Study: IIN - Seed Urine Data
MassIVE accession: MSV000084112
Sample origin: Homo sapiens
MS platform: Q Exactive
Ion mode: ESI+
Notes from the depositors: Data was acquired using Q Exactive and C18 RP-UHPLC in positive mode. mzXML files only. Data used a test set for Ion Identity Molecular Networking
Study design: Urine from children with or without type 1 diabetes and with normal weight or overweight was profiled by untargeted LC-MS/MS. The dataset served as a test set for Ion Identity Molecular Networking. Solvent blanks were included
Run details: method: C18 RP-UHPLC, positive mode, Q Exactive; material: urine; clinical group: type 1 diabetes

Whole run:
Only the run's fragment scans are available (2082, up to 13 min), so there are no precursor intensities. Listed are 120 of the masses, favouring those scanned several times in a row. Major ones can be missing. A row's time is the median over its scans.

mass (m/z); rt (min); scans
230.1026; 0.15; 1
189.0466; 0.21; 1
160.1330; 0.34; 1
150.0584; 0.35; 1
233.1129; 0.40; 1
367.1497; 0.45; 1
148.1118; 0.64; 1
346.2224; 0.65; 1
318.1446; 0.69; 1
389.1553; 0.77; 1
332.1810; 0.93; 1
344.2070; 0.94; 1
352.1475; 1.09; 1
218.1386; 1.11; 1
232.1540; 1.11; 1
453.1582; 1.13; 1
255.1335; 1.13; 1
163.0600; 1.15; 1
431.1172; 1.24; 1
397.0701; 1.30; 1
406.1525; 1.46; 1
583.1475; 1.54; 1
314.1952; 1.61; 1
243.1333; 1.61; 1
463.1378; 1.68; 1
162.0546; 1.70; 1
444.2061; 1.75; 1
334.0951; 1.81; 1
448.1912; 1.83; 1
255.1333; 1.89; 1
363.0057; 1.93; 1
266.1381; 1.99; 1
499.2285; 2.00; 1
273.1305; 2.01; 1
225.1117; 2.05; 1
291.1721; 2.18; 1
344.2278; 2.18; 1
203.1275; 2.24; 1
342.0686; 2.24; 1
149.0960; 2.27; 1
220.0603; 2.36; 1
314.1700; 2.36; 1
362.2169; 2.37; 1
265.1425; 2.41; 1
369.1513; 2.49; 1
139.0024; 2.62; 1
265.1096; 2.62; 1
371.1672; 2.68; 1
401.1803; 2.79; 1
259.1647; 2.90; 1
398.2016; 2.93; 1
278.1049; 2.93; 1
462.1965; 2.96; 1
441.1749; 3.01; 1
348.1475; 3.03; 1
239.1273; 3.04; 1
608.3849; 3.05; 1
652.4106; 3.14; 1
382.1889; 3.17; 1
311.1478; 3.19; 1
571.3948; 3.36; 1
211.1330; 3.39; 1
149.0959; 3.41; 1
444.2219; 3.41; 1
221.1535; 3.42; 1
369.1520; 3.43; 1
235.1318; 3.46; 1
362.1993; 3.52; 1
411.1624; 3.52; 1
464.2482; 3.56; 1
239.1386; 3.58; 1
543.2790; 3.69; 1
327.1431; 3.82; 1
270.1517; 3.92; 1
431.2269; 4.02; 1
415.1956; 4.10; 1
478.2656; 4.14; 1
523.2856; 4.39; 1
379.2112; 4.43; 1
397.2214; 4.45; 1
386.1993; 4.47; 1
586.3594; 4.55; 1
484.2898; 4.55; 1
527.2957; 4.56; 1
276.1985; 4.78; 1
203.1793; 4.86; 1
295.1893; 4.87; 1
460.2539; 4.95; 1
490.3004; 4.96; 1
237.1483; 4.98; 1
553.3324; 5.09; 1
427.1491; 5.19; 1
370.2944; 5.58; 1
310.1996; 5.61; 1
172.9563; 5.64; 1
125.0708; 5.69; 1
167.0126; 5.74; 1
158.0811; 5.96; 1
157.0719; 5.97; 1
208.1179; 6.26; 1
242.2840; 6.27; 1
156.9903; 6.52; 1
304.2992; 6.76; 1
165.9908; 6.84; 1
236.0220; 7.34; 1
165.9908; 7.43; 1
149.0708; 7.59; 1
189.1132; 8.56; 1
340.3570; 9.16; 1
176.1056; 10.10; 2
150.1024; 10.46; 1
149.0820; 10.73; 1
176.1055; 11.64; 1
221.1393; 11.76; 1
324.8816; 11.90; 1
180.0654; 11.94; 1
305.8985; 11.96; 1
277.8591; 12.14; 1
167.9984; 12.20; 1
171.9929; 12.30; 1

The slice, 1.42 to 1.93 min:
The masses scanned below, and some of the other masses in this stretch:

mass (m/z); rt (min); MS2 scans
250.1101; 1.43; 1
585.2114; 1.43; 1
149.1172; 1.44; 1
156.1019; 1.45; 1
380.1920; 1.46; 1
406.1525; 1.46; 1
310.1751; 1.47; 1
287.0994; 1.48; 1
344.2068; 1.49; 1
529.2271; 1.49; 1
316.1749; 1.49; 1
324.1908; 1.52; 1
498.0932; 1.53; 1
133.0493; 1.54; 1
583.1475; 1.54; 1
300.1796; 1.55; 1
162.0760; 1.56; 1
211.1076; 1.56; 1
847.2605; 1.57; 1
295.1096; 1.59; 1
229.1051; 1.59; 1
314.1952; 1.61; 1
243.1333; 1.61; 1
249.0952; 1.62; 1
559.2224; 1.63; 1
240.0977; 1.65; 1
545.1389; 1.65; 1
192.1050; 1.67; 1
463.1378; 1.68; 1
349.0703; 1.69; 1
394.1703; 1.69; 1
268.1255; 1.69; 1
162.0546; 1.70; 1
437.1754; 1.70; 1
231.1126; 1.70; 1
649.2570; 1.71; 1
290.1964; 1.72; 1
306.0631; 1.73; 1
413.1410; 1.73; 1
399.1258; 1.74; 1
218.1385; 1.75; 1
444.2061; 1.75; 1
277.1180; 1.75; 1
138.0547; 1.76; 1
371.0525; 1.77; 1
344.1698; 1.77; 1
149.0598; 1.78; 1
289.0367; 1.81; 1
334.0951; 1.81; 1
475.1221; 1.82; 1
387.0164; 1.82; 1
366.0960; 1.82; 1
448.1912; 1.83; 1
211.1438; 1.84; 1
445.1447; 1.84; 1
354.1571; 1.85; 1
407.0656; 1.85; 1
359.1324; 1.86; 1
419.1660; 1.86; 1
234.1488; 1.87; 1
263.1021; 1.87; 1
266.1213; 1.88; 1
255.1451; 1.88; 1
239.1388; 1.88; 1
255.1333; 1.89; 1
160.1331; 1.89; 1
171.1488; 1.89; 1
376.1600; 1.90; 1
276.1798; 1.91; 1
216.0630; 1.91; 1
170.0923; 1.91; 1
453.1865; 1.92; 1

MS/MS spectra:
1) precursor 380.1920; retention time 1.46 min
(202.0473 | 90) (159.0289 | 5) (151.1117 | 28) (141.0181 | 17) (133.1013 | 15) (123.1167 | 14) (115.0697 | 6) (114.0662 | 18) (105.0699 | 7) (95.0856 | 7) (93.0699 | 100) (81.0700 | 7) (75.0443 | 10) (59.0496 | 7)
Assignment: Likely formula C16H26O9 ([M+NH4]+, ion C16H30NO9+). (p = 0.94).
Peak assignments: 59.0496 C3H7O+; 75.0443 C3H7O2+; 81.0700 C6H9+; 93.0699 C7H9+; 95.0856 C7H11+; 105.0699 C8H9+; 123.1167 C9H15+; 133.1013 C10H13+; 141.0181 C6H5O4+; 151.1117 C10H15O+; 159.0289 C6H7O5+; 202.0473 C8H10O6+•

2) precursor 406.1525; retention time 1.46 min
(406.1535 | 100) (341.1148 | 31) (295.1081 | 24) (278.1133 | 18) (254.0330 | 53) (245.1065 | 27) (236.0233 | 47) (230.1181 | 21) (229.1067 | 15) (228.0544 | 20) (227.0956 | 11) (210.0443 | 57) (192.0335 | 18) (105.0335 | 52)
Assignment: No confident formula. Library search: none.

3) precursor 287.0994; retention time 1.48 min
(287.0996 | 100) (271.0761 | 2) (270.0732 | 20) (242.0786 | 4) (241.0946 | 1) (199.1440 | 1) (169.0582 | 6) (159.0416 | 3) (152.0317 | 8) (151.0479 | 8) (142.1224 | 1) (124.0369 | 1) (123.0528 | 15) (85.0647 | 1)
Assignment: Neutral formula C13H16N2O4 ([M+Na]+); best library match Phenylacetylglutamine, SMILES NC(=O)CCC(NC(=O)Cc1ccccc1)C(=O)O.
Peak assignments: 123.0528 C4H8N2NaO+; 151.0479 C5H8N2NaO2+; 152.0317 C5H7NNaO3+; 169.0582 C5H10N2NaO3+; 270.0732 C13H13NNaO4+ loss of NH3; 287.0996 C13H16N2NaO4+ precursor

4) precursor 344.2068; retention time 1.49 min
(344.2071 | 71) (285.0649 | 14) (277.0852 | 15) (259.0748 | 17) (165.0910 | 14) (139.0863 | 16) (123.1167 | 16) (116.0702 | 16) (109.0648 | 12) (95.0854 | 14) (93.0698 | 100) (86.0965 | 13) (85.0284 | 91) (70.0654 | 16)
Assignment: Level 3: CAR 10:2;O2 | C17H29NO6 | [M+H]+.
Peak assignments: 70.0654 C4H8N+; 85.0284 C4H5O2+; 86.0965 C5H12N+; 93.0698 C7H9+; 95.0854 C7H11+; 109.0648 C7H9O+; 116.0702 C5H10NO2+; 123.1167 C9H15+; 165.0910 C10H13O2+; 344.2071 C17H30NO6+ precursor

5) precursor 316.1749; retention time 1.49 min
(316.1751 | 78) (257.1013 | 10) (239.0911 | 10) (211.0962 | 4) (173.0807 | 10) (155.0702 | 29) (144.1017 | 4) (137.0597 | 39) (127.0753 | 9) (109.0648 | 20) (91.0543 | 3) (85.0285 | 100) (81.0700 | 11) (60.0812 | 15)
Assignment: Lipid: CAR 8:2;O2 (C15H25NO6, [M+H]+).
Peak assignments: 60.0812 C3H10N+; 81.0700 C6H9+; 85.0285 C4H5O2+; 109.0648 C7H9O+; 127.0753 C7H11O2+; 137.0597 C8H9O2+; 144.1017 C7H14NO2+; 155.0702 C8H11O3+; 173.0807 C8H13O4+; 211.0962 C11H15O4+; 239.0911 C12H15O5+; 257.1013 C12H17O6+ loss of C3H9N; 316.1751 C15H26NO6+ precursor

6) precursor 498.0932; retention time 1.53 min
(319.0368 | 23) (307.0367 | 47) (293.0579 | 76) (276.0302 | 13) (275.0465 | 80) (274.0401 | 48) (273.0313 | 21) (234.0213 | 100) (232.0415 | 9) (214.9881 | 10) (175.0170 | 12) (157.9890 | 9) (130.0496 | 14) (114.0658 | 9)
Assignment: Fragments with one fitting formula: 130.0496 C5H8NO3+, 114.0658 C4H8N3O+. No confident formula. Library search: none.

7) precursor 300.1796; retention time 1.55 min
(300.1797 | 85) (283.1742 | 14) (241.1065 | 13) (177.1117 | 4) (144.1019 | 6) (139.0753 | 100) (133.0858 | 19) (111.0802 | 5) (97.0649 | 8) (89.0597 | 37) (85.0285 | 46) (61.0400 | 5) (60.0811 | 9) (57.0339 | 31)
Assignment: Lipid: CAR 8:2;O (C15H25NO5, [M+H]+).
Peak assignments: 57.0339 C3H5O+; 60.0811 C3H10N+; 85.0285 C4H5O2+; 89.0597 C4H9O2+; 97.0649 C6H9O+; 111.0802 C7H11O+; 133.0858 C6H13O3+; 139.0753 C8H11O2+; 144.1019 C7H14NO2+; 177.1117 C8H17O4+; 241.1065 C12H17O5+ loss of C3H9N; 300.1797 C15H26NO5+ precursor

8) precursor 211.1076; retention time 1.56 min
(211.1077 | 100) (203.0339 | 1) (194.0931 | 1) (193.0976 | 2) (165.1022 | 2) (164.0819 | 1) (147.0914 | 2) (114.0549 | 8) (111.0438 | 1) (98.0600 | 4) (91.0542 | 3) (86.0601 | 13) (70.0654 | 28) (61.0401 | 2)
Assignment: Composition C10H15N2O3+; not identified further. (p = 1.00). Likely class: Carboxylic acids and derivatives.
Structure candidates for C10H14N2O3 [M+H]+, most likely first: 28% Cyclic-Pro-hyp, O=C1C2CC(O)CN2C(=O)C2CCCN12; 4% Pelopurin A, O=C1C2CCCN2C(=O)C2(O)CCCN12; 4% O=C1C2C(O)CCN2C(=O)C2CCCN12 (in silico); 64% something else
Peak assignments: 70.0654 C4H8N+; 86.0601 C4H8NO+; 91.0542 C7H7+; 98.0600 C5H8NO+; 114.0549 C5H8NO2+ loss of C5H7NO; 147.0914 C9H11N2+ loss of CH2O2 + H2O; 165.1022 C9H13N2O+ loss of CH2O2; 193.0976 C10H13N2O2+ loss of H2O; 211.1077 C10H15N2O3+ precursor

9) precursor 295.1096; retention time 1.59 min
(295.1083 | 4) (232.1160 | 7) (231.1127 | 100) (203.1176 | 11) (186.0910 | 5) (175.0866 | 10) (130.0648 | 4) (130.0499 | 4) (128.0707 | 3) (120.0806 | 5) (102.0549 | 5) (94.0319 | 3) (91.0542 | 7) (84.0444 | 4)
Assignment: Likely formula C14H18N2O3S ([M+H]+, ion C14H19N2O3S+). (p = 0.91). Likely class: Carboxylic acids and derivatives.
Peak assignments: 91.0542 C7H7+; 102.0549 C4H8NO2+; 120.0806 C8H10N+; 175.0866 C10H11N2O+; 186.0910 C12H12NO+; 203.1176 C12H15N2O+ loss of C2H4O2S; 231.1127 C13H15N2O2+ loss of CH4OS; 295.1083 C14H19N2O3S+ precursor

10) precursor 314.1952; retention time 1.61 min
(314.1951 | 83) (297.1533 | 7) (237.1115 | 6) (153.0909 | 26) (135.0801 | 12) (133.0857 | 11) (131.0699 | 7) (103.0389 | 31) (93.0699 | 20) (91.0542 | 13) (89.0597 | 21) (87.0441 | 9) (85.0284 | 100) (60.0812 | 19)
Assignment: Lipid: CAR 9:2;O (C16H27NO5, [M+H]+).
Peak assignments: 60.0812 C3H10N+; 85.0284 C4H5O2+; 87.0441 C4H7O2+; 89.0597 C4H9O2+; 91.0542 C7H7+; 93.0699 C7H9+; 103.0389 C4H7O3+; 131.0699 C6H11O3+; 133.0857 C6H13O3+; 135.0801 C9H11O+; 153.0909 C9H13O2+; 237.1115 C13H17O4+; 314.1951 C16H28NO5+ precursor

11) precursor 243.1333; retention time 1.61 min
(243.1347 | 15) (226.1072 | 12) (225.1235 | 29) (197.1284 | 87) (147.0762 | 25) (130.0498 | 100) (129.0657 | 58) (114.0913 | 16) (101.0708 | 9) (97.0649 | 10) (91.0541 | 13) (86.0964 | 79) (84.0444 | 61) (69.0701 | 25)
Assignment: Composition C11H19N2O4+; not identified further. (p = 1.00). Likely class: Carboxylic acids and derivatives.
Peak assignments: 69.0701 C5H9+; 84.0444 C4H6NO+; 86.0964 C5H12N+; 91.0541 C7H7+; 97.0649 C6H9O+; 101.0708 C4H9N2O+; 114.0913 C6H12NO+; 129.0657 C5H9N2O2+; 130.0498 C5H8NO3+; 147.0762 C5H11N2O3+ loss of C6H8O; 197.1284 C10H17N2O2+ loss of CH2O2; 225.1235 C11H17N2O3+ loss of H2O; 226.1072 C11H16NO4+ loss of NH3; 243.1347 C11H19N2O4+ precursor

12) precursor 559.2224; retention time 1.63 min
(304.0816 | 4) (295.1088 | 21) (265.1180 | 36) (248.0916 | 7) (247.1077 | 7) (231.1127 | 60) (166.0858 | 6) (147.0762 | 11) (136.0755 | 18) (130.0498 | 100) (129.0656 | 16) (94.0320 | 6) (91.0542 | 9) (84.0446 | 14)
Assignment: Fragments with one fitting formula: 147.0762 C5H11N2O3+, 136.0755 C8H10NO+, 130.0498 C5H8NO3+, 129.0656 C5H9N2O2+, 91.0542 C7H7+, 84.0446 C4H6NO+. No confident formula. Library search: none.

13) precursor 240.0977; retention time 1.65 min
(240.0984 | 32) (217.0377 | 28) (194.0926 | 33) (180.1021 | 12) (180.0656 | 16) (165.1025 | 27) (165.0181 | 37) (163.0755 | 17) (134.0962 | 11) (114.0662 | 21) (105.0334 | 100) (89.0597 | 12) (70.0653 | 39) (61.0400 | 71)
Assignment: Composition C10H14N3O4+; not identified further. (p = 0.99).
Peak assignments: 70.0653 C4H8N+; 89.0597 C4H9O2+; 105.0334 C7H5O+; 114.0662 C4H8N3O+; 134.0962 C9H12N+; 165.0181 C8H5O4+ loss of C2H9N3; 165.1025 C9H13N2O+ loss of CHNO3; 180.0656 C9H10NO3+ loss of CH4N2O; 194.0926 C9H12N3O2+ loss of CH2O2; 240.0984 C10H14N3O4+ precursor

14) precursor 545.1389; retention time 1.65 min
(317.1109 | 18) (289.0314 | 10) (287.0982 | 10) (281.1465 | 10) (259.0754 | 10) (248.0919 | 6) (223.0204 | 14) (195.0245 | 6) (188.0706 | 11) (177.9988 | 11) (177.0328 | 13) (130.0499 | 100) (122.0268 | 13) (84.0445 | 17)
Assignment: Likely formula C21H28N4O9S2 ([M+H]+, ion C21H29N4O9S2+). (p = 0.96). Likely class: Carboxylic acids and derivatives.
Structure candidates for C21H28N4O9S2 [M+H]+, most likely first: 20% NC(CSSCC(NC(=O)CCC(NC(=O)Cc1ccccc1)C(=O)O)C(=O)NCC(=O)O)C(=O)O (in silico); 80% something else
Peak assignments: 84.0445 C4H6NO+; 122.0268 C3H8NO2S+; 130.0499 C5H8NO3+; 188.0706 C11H10NO2+; 195.0245 C4H7N2O7+; 248.0919 C13H14NO4+

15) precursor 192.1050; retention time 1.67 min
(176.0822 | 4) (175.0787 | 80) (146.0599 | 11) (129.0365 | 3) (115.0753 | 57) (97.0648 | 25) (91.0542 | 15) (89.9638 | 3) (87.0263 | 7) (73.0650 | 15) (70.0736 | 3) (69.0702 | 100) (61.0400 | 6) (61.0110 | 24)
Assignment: Composition C8H18NO2S+; not identified further. (p = 1.00).
Peak assignments: 61.0110 C2H5S+; 69.0702 C5H9+; 73.0650 C4H9O+; 87.0263 C4H7S+; 91.0542 C7H7+; 97.0648 C6H9O+; 115.0753 C6H11O2+ loss of C2H7NS; 175.0787 C8H15O2S+ loss of NH3

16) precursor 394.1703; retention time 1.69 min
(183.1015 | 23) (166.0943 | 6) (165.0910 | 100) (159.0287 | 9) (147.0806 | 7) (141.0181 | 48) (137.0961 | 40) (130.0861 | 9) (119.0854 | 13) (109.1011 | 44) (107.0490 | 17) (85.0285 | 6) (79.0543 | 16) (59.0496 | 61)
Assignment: Likely formula C16H24O10 ([M+NH4]+, ion C16H28NO10+). (p = 0.99).
Peak assignments: 59.0496 C3H7O+; 79.0543 C6H7+; 85.0285 C4H5O2+; 107.0490 C7H7O+; 109.1011 C8H13+; 119.0854 C9H11+; 137.0961 C9H13O+; 141.0181 C6H5O4+; 147.0806 C10H11O+; 159.0287 C6H7O5+; 165.0910 C10H13O2+; 183.1015 C10H15O3+

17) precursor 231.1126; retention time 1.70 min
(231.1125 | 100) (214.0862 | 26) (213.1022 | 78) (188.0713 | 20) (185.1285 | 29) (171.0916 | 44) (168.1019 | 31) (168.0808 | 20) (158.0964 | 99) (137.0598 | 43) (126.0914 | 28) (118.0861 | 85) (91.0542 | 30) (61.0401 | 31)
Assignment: Composition C13H15N2O2+; not identified further. (p = 1.00).
Peak assignments: 91.0542 C7H7+; 126.0914 C7H12NO+; 137.0598 C8H9O2+ loss of C5H6N2; 158.0964 C11H12N+ loss of C2H3NO2; 168.0808 C12H10N+ loss of CH5NO2; 171.0916 C11H11N2+ loss of C2H4O2; 188.0713 C11H10NO2+ loss of C2H5N; 213.1022 C13H13N2O+ loss of H2O; 214.0862 C13H12NO2+ loss of NH3; 231.1125 C13H15N2O2+ precursor

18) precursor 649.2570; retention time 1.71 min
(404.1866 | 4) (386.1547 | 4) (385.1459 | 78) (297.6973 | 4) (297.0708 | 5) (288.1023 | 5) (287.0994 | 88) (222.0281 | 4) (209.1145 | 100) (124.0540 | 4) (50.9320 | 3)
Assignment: Candidate ion formulas, none certain: C29H42N2NaO13+, score 0.36. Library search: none.

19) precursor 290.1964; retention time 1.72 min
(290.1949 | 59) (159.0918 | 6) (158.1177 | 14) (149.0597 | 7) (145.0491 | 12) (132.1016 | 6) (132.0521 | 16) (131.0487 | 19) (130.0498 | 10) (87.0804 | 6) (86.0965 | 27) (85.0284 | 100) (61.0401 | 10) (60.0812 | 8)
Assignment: CAR 7:0;O, C14H27NO5, [M+H]+; acylcarnitine by its class-specific fragments.
Peak assignments: 60.0812 C3H10N+; 85.0284 C4H5O2+; 86.0965 C5H12N+; 87.0804 C5H11O+; 130.0498 C5H8NO3+; 131.0487 C9H7O+; 132.1016 C6H14NO2+; 145.0491 C6H9O4+; 149.0597 C9H9O2+; 158.1177 C8H16NO2+; 290.1949 C14H28NO5+ precursor

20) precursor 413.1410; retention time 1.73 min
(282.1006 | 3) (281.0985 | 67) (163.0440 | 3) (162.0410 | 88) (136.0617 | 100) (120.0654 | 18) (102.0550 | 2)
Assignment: C15H20N6O8, seen as [M+H]+. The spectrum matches N6-Threonylcarbamoyladenosine, CC(O)C(NC(=O)Nc1ncnc2c1ncn2C1OC(CO)C(O)C1O)C(=O)O (MSI level 2). Belongs to Purine nucleosides.
Peak assignments: 102.0550 C4H8NO2+; 120.0654 C4H10NO3+ (*NC(C(=O)O)C(C)O); 136.0617 C5H6N5+ protonated adenine; 162.0410 C6H4N5O+; 281.0985 C10H13N6O4+ (*n1cnc2c(NC(=O)NC(C(=O)O)C(C)O)ncnc21)

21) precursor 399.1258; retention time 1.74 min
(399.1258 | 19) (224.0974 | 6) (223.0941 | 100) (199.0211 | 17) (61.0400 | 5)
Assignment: Comes out with scan 16, and the two masses fit one molecule, C16H24O10, as [M+NH4]+ there and [M+Na]+ here. So this ion is probably C16H24NaO10+.
Peak assignments: 199.0211 C6H8NaO6+; 223.0941 C10H16NaO4+; 399.1258 C16H24NaO10+ precursor

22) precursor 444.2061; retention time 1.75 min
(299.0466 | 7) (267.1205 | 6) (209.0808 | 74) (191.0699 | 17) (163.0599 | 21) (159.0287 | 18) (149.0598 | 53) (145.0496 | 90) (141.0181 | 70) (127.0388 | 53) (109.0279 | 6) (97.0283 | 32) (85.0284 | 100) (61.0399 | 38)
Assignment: Likely formula C17H30O12 ([M+NH4]+, ion C17H34NO12+). (p = 0.94).
Peak assignments: 85.0284 C4H5O2+; 97.0283 C5H5O2+; 109.0279 C6H5O2+; 127.0388 C6H7O3+; 141.0181 C6H5O4+; 145.0496 C6H9O4+; 149.0598 C9H9O2+; 159.0287 C6H7O5+; 163.0599 C6H11O5+; 191.0699 C11H11O3+; 209.0808 C11H13O4+

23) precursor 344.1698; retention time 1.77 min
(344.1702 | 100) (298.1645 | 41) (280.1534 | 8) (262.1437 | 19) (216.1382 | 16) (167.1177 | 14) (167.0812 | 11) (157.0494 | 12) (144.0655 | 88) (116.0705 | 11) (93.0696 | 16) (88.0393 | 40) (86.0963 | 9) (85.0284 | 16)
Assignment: Likely formula C16H25NO7 ([M+H]+, ion C16H26NO7+). (p = 0.88). Likely class: Carboxylic acids and derivatives.
Peak assignments: 85.0284 C4H5O2+; 86.0963 C5H12N+; 88.0393 C3H6NO2+; 93.0696 C7H9+; 116.0705 C5H10NO2+; 144.0655 C6H10NO3+; 157.0494 C7H9O4+; 216.1382 C14H18NO+; 262.1437 C15H20NO3+; 280.1534 C15H22NO4+ loss of CH2O2 + H2O; 298.1645 C15H24NO5+ loss of CH2O2; 344.1702 C16H26NO7+ precursor

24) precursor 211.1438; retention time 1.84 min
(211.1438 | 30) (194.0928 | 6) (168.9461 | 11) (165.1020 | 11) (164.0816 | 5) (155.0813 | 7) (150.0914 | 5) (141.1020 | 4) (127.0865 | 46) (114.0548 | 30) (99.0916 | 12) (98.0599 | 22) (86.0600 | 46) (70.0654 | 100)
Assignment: Likely formula C11H18N2O2 ([M+H]+, ion C11H19N2O2+). (p = 0.90). Likely class: Carboxylic acids and derivatives.
Peak assignments: 70.0654 C4H8N+; 86.0600 C4H8NO+; 98.0599 C5H8NO+; 99.0916 C5H11N2+; 114.0548 C5H8NO2+ loss of C6H11N; 127.0865 C6H11N2O+ loss of C5H8O; 141.1020 C7H13N2O+ loss of C4H6O; 150.0914 C9H12NO+ loss of C2H7NO; 155.0813 C7H11N2O2+ loss of C4H8; 165.1020 C9H13N2O+ loss of C2H6O; 211.1438 C11H19N2O2+ precursor

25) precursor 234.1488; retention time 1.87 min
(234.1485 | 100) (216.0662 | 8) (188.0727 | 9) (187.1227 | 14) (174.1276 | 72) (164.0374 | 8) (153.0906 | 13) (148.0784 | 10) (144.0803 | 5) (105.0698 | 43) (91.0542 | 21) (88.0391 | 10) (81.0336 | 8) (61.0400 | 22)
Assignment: Composition C14H20NO2+; not identified further. (p = 0.99).
Peak assignments: 81.0336 C5H5O+; 88.0391 C3H6NO2+; 91.0542 C7H7+; 105.0698 C8H9+; 144.0803 C10H10N+ loss of C4H10O2; 153.0906 C9H13O2+ loss of C5H7N; 174.1276 C12H16N+ loss of C2H4O2; 234.1485 C14H20NO2+ precursor

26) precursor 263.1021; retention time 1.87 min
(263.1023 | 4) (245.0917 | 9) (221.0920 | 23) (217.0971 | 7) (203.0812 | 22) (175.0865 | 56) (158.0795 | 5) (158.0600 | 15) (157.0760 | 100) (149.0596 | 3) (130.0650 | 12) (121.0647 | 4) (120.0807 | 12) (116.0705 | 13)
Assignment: Likely formula C13H14N2O4 ([M+H]+, ion C13H15N2O4+). (p = 0.99). Likely class: Indoles and derivatives.
Structure candidates for C13H14N2O4 [M+H]+, most likely first: 40% CC(=O)N1C(C(=O)O)CC2(O)c3ccccc3NC12; 16% 2-acetamido-3-(2-oxo-1,3-dihydroindol-3-yl)propanoic acid, CC(=O)NC(CC1C(=O)Nc2ccccc21)C(=O)O; 44% something else
Peak assignments: 116.0705 C5H10NO2+; 120.0807 C8H10N+; 121.0647 C8H9O+; 130.0650 C9H8N+; 157.0760 C10H9N2+; 158.0600 C10H8NO+; 175.0865 C10H11N2O+ loss of C3H4O3; 203.0812 C11H11N2O2+ loss of C2H4O2; 217.0971 C12H13N2O2+ loss of CH2O2; 221.0920 C11H13N2O3+ loss of C2H2O; 245.0917 C13H13N2O3+ loss of H2O; 263.1023 C13H15N2O4+ precursor

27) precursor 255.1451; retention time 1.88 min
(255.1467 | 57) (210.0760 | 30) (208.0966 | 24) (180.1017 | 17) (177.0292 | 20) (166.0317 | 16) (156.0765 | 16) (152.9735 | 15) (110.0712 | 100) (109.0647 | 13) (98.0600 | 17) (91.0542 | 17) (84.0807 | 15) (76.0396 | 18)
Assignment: Candidate ion formulas, none certain: C11H19N4O3+, score 0.71. Top candidate: [M+H]+ of C11H18N4O3. If C11H19N4O3+: fragments: 180.1017 C10H14NO2+, 156.0765 C6H10N3O2+, 110.0712 C5H8N3+, 109.0647 C7H9O+, 98.0600 C5H8NO+, 91.0542 C7H7+, 84.0807 C5H10N+, 76.0396 C2H6NO2+. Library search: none.

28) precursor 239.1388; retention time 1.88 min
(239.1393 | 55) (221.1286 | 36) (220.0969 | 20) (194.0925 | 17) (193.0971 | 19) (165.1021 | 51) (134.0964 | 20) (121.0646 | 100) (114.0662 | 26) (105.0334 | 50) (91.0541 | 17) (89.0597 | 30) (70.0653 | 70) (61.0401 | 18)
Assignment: Composition C12H19N2O3+; not identified further. (p = 0.99).
Peak assignments: 70.0653 C4H8N+; 91.0541 C7H7+; 105.0334 C7H5O+; 121.0646 C8H9O+; 134.0964 C9H12N+; 165.1021 C9H13N2O+ loss of C3H6O2; 193.0971 C10H13N2O2+ loss of C2H6O; 221.1286 C12H17N2O2+ loss of H2O; 239.1393 C12H19N2O3+ precursor

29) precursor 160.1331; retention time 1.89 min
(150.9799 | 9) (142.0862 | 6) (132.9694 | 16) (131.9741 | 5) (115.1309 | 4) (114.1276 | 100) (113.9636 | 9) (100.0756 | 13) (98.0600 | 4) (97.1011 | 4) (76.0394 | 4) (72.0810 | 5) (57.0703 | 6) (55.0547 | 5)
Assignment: Composition C8H18NO2+; not identified further. (p = 1.00). Likely class: Carboxylic acids and derivatives.
Peak assignments: 55.0547 C4H7+; 57.0703 C4H9+; 72.0810 C4H10N+ loss of C4H8O2; 98.0600 C5H8NO+; 100.0756 C5H10NO+ loss of C3H8O; 114.1276 C7H16N+ loss of CH2O2

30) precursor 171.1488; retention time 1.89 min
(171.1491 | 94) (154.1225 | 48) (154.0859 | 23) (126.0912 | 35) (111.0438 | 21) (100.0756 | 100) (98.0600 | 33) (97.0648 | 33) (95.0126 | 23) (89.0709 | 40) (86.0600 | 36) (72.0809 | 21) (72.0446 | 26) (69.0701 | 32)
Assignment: Likely formula C9H18N2O ([M+H]+, ion C9H19N2O+). (p = 0.84).
Structure candidates for C9H18N2O [M+H]+, most likely first: 33% N-(4-aminobutyl)-3-methylbut-2-enamide, CC(C)=CC(=O)NCCCCN; 6% C=CCCC(=O)NCCCCN (in silico); 61% something else
Peak assignments: 69.0701 C5H9+; 72.0446 C3H6NO+ loss of C6H13N; 72.0809 C4H10N+ loss of C5H9NO; 86.0600 C4H8NO+ loss of C5H11N; 89.0709 C3H9N2O+ loss of C6H10; 97.0648 C6H9O+ loss of C3H10N2; 98.0600 C5H8NO+ loss of C4H11N; 100.0756 C5H10NO+ loss of C4H9N; 126.0912 C7H12NO+ loss of C2H7N; 154.1225 C9H16NO+ loss of NH3; 171.1491 C9H19N2O+ precursor

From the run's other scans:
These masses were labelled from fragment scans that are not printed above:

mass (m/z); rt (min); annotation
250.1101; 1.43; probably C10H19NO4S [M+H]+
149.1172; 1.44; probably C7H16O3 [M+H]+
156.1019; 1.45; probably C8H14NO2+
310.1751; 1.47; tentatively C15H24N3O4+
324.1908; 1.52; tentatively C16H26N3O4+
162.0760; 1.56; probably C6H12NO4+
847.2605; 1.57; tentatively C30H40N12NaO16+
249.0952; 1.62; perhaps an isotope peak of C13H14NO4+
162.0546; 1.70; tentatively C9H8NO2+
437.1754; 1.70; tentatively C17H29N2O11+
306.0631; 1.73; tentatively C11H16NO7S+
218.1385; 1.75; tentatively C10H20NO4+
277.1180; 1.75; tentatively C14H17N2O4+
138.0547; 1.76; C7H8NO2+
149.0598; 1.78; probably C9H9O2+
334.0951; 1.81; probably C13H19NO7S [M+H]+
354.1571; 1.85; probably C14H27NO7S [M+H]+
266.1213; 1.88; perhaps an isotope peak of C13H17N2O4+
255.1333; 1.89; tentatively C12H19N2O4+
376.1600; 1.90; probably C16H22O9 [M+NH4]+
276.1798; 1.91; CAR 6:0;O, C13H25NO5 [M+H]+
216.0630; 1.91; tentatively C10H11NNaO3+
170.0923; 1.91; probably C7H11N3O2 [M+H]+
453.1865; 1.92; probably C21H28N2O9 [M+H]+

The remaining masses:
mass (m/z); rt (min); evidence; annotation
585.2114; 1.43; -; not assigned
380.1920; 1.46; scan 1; probably C16H26O9 [M+NH4]+
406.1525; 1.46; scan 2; not assigned
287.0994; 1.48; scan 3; putatively Phenylacetylglutamine, C13H16N2O4 [M+Na]+
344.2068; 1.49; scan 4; CAR 10:2;O2, C17H29NO6 [M+H]+
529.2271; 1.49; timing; probably [2M+H]+ of the molecule that gives 287.0994 (putatively Phenylacetylglutamine)
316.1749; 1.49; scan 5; CAR 8:2;O2, C15H25NO6 [M+H]+
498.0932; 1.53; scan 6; not assigned
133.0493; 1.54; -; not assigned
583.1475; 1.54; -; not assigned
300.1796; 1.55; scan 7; CAR 8:2;O, C15H25NO5 [M+H]+
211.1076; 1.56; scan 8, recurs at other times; C10H15N2O3+ (perhaps background, or a peak's tail)
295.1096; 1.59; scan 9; probably C14H18N2O3S [M+H]+
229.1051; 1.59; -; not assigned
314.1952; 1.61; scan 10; CAR 9:2;O, C16H27NO5 [M+H]+
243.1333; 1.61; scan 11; C11H19N2O4+
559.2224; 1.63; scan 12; not assigned
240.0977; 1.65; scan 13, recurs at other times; C10H14N3O4+ (perhaps background, or a peak's tail)
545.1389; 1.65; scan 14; probably C21H28N4O9S2 [M+H]+
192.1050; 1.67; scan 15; C8H18NO2S+
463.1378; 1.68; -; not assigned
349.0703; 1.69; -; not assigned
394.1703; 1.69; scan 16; probably C16H24O10 [M+NH4]+
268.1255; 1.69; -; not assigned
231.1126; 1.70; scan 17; C13H15N2O2+
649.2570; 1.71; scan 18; not assigned
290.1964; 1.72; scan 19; CAR 7:0;O, C14H27NO5 [M+H]+
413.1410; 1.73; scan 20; putatively N6-Threonylcarbamoyladenosine, C15H20N6O8 [M+H]+
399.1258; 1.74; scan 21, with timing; probably [M+Na]+ of the molecule that gives 394.1703 (C16H24O10)
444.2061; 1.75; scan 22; probably C17H30O12 [M+NH4]+
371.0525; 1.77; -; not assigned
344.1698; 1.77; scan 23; probably C16H25NO7 [M+H]+
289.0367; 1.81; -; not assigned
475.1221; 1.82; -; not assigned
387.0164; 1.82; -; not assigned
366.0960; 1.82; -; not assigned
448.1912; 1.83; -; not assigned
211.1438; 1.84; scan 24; probably C11H18N2O2 [M+H]+
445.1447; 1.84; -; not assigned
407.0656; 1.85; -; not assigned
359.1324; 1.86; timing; probably [M+H]+ of the molecule that gives 376.1600 (C16H22O9)
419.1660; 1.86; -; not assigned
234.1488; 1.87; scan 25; C14H20NO2+
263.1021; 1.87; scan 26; probably C13H14N2O4 [M+H]+
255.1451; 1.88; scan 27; not assigned
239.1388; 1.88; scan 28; C12H19N2O3+
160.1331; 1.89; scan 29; C8H18NO2+
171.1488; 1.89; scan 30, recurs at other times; probably C9H18N2O [M+H]+ (perhaps background, or a peak's tail)

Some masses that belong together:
- At 1.48 min, 2 masses probably come from one molecule, putatively Phenylacetylglutamine (C13H16N2O4): 287.0994 [M+Na]+ and 529.2271 [2M+H]+.
- At 1.69 min, 2 masses probably come from one molecule, C16H24O10: 394.1703 [M+NH4]+ and 399.1258 [M+Na]+.
- At 1.90 min, 2 masses probably come from one molecule, C16H22O9: 376.1600 [M+NH4]+ and 359.1324 [M+H]+.